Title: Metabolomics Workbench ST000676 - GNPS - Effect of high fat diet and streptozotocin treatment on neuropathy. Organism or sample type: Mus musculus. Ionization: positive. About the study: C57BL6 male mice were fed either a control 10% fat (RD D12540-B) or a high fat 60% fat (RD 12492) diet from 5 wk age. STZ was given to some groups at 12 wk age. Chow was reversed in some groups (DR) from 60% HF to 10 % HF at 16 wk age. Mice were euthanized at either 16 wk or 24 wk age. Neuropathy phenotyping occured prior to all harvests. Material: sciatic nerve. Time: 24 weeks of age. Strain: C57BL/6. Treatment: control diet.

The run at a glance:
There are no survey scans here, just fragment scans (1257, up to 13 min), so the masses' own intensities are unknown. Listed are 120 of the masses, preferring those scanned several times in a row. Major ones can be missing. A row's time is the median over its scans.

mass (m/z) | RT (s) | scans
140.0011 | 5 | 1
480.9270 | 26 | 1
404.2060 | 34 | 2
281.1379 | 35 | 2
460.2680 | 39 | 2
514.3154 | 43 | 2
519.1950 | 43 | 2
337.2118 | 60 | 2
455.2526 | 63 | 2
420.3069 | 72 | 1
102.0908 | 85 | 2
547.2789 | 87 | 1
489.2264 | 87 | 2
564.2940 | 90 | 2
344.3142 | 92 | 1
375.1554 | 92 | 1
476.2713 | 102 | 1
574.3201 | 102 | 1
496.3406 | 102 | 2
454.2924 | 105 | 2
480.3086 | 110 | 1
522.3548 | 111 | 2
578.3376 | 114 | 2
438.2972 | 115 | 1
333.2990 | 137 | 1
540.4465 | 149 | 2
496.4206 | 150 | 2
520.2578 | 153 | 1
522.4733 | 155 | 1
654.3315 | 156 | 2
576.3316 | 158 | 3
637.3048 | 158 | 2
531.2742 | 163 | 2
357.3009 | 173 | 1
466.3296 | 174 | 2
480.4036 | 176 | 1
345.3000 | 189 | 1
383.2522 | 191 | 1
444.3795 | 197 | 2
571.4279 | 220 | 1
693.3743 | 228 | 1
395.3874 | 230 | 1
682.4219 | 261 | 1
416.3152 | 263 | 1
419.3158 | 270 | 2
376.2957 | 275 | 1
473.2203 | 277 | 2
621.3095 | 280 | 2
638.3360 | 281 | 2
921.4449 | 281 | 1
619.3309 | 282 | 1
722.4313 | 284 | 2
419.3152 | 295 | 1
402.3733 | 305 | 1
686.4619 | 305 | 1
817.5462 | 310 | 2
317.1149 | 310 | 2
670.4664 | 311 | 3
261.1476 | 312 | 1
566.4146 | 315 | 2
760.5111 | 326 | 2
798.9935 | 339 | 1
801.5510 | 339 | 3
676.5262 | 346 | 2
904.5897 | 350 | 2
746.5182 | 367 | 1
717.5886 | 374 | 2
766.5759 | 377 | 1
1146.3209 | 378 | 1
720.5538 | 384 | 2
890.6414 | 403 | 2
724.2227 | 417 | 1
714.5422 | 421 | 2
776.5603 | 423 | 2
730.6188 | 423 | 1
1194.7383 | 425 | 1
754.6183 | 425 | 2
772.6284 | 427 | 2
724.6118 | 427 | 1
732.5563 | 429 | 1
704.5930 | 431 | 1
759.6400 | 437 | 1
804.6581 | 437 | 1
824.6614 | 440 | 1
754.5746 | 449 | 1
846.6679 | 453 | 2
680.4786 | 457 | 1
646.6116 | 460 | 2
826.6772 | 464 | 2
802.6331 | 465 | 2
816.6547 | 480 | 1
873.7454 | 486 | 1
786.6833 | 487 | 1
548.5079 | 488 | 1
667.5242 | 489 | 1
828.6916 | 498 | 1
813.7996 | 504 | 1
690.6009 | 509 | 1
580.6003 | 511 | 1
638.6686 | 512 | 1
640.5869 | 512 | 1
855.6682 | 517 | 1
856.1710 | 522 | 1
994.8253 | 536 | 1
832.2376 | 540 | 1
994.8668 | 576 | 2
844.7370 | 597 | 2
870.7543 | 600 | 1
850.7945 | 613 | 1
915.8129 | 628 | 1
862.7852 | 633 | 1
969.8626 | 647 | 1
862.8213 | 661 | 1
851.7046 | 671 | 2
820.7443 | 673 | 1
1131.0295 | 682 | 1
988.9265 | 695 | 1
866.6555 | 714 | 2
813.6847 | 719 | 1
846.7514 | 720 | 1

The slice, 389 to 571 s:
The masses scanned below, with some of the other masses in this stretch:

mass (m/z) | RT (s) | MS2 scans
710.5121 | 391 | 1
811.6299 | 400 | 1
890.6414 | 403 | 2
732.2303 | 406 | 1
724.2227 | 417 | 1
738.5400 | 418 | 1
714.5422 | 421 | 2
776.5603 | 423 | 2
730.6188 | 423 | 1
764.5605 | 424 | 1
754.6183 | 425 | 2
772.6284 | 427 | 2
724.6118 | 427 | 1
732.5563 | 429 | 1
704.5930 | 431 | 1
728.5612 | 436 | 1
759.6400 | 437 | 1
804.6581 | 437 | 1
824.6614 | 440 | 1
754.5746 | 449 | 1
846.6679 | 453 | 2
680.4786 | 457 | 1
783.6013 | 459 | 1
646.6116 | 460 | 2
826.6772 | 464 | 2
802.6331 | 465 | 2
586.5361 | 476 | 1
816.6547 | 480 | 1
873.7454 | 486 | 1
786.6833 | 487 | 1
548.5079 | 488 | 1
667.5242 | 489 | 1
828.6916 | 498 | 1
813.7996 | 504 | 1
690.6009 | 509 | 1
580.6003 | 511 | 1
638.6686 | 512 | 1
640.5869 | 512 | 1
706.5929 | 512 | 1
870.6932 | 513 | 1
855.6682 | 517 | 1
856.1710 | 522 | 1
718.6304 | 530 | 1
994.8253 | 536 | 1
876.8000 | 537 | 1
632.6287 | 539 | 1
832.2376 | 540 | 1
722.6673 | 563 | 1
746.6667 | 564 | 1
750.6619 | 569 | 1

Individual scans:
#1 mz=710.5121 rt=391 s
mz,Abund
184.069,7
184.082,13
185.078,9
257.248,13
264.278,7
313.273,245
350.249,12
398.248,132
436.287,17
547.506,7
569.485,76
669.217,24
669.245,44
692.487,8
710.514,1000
Tentative composition C40H73NO7P+.
Assigned peaks: 257.248 C16H33O2+; 313.273 C19H37O3+; 350.249 C24H32NO+; 710.514 C40H73NO7P+ precursor

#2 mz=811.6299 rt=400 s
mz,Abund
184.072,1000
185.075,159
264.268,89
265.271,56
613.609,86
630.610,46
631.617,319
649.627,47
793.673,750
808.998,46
Tentative composition C46H88N2O7P+.
Assigned peaks: 184.072 C5H15NO4P+; 264.268 C18H34N+; 613.609 C39H81O4+

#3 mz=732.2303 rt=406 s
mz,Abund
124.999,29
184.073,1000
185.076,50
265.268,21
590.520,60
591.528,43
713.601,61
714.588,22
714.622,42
Tentative formulas, best first: C37H39N3O11P+, score 0.10; C38H39ClN3O10+, score 0.08.

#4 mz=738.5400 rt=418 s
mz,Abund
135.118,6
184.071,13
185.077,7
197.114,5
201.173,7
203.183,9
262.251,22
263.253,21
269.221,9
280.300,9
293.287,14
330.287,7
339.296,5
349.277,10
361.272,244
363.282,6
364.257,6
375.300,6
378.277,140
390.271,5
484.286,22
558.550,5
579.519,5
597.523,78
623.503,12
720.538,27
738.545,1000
Composition C42H77NO7P+; not identified further. Likely class: Glycerophospholipids.
Assigned peaks: 262.251 C18H32N+; 361.272 C23H37O3+; 597.523 C40H69O3+; 738.545 C42H77NO7P+ precursor

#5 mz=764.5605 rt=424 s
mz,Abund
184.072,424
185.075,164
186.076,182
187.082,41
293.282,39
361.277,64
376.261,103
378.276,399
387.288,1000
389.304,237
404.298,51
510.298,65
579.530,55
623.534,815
Composition C44H79NO7P+; not identified further. Likely class: Glycerophospholipids.
Assigned peaks: 184.072 C5H15NO4P+; 186.076 C8H12NO4+; 387.288 C25H39O3+; 389.304 C25H41O3+; 510.298 C27H45NO6P+; 579.530 C37H71O4+

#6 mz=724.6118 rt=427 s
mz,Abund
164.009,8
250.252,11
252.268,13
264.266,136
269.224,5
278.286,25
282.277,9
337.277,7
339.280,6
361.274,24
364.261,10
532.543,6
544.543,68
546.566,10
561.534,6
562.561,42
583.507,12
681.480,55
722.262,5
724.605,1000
Composition C43H82NO7+; not identified further. Likely class: Sphingolipids.
Assigned peaks: 250.252 C17H32N+; 252.268 C17H34N+; 264.266 C18H34N+; 269.224 C20H29+; 282.277 C18H36NO+; 361.274 C23H37O3+; 364.261 C25H34NO+; 532.543 C36H70NO+; 544.543 C37H70NO+; 561.534 C41H69+; 724.605 C43H82NO7+ precursor

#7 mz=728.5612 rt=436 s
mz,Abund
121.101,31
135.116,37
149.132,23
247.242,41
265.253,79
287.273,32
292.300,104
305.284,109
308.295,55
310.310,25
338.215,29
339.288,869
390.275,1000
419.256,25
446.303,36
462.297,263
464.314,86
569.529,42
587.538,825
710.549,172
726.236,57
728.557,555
Composition C41H79NO7P+; not identified further. Likely class: Glycerophospholipids.
Assigned peaks: 247.242 C18H31+; 265.253 C18H33O+; 292.300 C20H38N+; 305.284 C21H37O+; 308.295 C20H38NO+; 339.288 C21H39O3+; 390.275 C20H41NO4P+; 462.297 C23H45NO6P+; 464.314 C23H47NO6P+; 569.529 C39H69O2+; 587.538 C39H71O3+; 710.549 C41H77NO6P+ (H2O lost); 728.557 C41H79NO7P+ precursor

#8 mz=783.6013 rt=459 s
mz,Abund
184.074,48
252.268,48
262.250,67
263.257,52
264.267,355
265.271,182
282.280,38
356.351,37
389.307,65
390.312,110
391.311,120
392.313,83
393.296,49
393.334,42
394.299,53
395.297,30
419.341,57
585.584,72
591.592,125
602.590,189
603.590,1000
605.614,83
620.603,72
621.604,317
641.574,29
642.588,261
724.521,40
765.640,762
Tentative composition C44H84N2O7P+.
Assigned peaks: 252.268 C17H34N+; 264.267 C18H34N+; 390.312 C21H45NO3P+; 392.313 C24H42NO3+; 393.334 C25H45O3+; 724.521 C41H75NO7P+ (C3H9N lost)

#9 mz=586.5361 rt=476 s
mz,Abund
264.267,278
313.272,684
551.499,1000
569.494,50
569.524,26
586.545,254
Composition C35H72NO5+; not identified further. Likely class: Glycerolipids.
Assigned peaks: 264.267 C18H34N+; 313.272 C19H37O3+; 551.499 C35H67O4+ (H2O + NH3 lost); 586.545 C35H72NO5+ precursor

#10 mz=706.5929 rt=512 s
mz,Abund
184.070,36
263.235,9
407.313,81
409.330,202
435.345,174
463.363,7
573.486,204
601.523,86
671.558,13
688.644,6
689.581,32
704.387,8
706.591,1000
Composition C43H80NO6+; not identified further. Likely class: Glycerolipids.
Assigned peaks: 263.235 C18H31O+; 407.313 C25H43O4+; 409.330 C25H45O4+; 435.345 C27H47O4+; 573.486 C37H65O4+; 671.558 C43H75O5+ (H2O + NH3 lost); 706.591 C43H80NO6+ precursor

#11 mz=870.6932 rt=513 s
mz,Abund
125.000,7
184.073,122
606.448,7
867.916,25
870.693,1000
[M+H]+ of PC 42:2, C50H96NO8P.
Assigned peaks: 125.000 C2H6O4P+; 184.073 C5H15NO4P+; 606.448 C32H65NO7P+; 870.693 C50H97NO8P+ precursor

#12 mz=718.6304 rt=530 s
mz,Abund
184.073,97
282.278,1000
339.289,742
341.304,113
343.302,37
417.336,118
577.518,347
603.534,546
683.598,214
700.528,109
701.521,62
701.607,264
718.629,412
Composition C45H84NO5+; not identified further. Likely class: Glycerolipids.
Assigned peaks: 282.278 C18H36NO+; 339.289 C21H39O3+; 341.304 C21H41O3+; 417.336 C27H45O3+; 577.518 C37H69O4+; 603.534 C39H71O4+; 683.598 C45H79O4+ (H2O + NH3 lost); 701.607 C45H81O5+ (NH3 lost); 718.629 C45H84NO5+ precursor

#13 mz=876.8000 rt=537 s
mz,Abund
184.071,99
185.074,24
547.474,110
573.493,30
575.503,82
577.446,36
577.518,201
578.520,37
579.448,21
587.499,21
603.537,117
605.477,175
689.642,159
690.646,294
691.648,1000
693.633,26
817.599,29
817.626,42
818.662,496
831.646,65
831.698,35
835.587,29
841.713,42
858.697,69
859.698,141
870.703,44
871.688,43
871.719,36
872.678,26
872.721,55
Tentative composition C55H106NO6+. Likely class: Glycerolipids.
Assigned peaks: 547.474 C35H63O4+; 575.503 C37H67O4+; 577.518 C37H69O4+; 603.537 C39H71O4+; 689.642 C45H85O4+

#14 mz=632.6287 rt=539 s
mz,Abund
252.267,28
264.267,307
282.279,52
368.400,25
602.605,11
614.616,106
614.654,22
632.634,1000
C42H82NO2+; most likely C42H83NO3 as [M+H-H2O]+. No structure assigned. Likely class: Sphingolipids.
Assigned peaks: 252.267 C17H34N+; 264.267 C18H34N+; 282.279 C18H36NO+; 632.634 C42H82NO2+ precursor

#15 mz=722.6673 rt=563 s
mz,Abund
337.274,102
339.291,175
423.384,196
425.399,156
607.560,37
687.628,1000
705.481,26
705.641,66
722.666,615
C45H88NO5+; most likely C45H84O5 as [M+NH4]+. No structure assigned. Likely class: Glycerolipids.
Assigned peaks: 337.274 C21H37O3+; 339.291 C24H37N+•; 423.384 C27H51O3+; 425.399 C27H53O3+; 687.628 C45H83O4+ (H2O + NH3 lost); 705.641 C45H85O5+ (NH3 lost); 722.666 C45H88NO5+ precursor

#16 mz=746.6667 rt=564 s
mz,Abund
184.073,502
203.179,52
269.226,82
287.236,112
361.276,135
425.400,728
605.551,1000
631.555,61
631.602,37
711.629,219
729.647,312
The fragments point to diacylglycerol: DG 20:4_24:0, C47H84O5, [M+NH4]+. Chain lengths come from the fragments; sn-positions and double-bond positions are open.
Assigned peaks: 203.179 C15H23+; 269.226 C20H29+; 287.236 C20H31O+; 361.276 C26H35N+•; 425.400 C27H53O3+; 605.551 C39H73O4+; 711.629 C47H83O4+ (H2O + NH3 lost)

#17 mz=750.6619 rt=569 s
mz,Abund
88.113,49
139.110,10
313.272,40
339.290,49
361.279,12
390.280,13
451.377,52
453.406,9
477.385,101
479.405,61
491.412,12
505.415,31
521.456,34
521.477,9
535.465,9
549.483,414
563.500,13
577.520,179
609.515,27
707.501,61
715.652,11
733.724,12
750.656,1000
Tentative composition C46H88NO6+.
Assigned peaks: 313.272 C19H37O3+; 339.290 C21H39O3+; 451.377 C28H51O4+; 521.456 C33H61O4+; 549.483 C35H65O4+; 577.520 C37H69O4+; 750.656 C46H88NO6+ precursor

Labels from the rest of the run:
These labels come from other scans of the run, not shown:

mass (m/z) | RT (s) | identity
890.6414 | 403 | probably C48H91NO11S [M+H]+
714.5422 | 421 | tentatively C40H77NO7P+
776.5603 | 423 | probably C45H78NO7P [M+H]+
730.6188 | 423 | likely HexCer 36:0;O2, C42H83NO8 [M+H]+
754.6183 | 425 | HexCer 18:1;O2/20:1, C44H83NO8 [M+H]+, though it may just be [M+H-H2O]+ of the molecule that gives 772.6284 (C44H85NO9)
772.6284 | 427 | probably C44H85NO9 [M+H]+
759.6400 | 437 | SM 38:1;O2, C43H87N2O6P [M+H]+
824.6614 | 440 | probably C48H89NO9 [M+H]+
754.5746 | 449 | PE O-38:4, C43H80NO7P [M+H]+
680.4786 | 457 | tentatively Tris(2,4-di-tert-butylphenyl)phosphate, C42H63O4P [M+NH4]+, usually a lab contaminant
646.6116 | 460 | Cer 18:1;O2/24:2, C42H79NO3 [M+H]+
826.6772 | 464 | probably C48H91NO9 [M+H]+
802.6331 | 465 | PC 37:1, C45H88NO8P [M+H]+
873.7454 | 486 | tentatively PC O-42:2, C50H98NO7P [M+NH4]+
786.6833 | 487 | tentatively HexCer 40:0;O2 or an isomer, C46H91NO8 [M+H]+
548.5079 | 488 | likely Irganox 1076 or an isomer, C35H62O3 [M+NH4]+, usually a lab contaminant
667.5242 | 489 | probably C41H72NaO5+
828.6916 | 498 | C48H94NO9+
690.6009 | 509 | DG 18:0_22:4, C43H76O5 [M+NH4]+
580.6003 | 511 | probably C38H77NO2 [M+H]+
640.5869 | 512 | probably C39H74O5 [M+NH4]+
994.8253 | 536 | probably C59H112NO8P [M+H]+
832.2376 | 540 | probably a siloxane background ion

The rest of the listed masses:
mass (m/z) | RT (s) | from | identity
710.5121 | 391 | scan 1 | tentatively C40H73NO7P+
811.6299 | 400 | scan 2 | tentatively C46H88N2O7P+
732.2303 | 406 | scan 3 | unknown
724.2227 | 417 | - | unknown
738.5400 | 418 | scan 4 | C42H77NO7P+
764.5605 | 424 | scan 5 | C44H79NO7P+
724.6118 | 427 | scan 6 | C43H82NO7+
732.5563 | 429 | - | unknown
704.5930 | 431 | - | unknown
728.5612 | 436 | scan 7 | C41H79NO7P+
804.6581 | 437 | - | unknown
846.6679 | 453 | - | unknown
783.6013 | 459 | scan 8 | tentatively C44H84N2O7P+
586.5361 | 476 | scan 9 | C35H72NO5+
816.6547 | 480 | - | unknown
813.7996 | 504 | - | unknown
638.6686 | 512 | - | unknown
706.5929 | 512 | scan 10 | C43H80NO6+
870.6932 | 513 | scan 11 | PC 42:2, C50H96NO8P [M+H]+
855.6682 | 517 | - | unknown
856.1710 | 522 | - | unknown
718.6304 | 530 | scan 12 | C45H84NO5+
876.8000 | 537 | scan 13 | tentatively C55H106NO6+
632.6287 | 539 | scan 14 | probably C42H83NO3 [M+H-H2O]+
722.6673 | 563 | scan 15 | probably C45H84O5 [M+NH4]+
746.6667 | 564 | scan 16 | DG 20:4_24:0, C47H84O5 [M+NH4]+
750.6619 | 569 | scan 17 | tentatively C46H88NO6+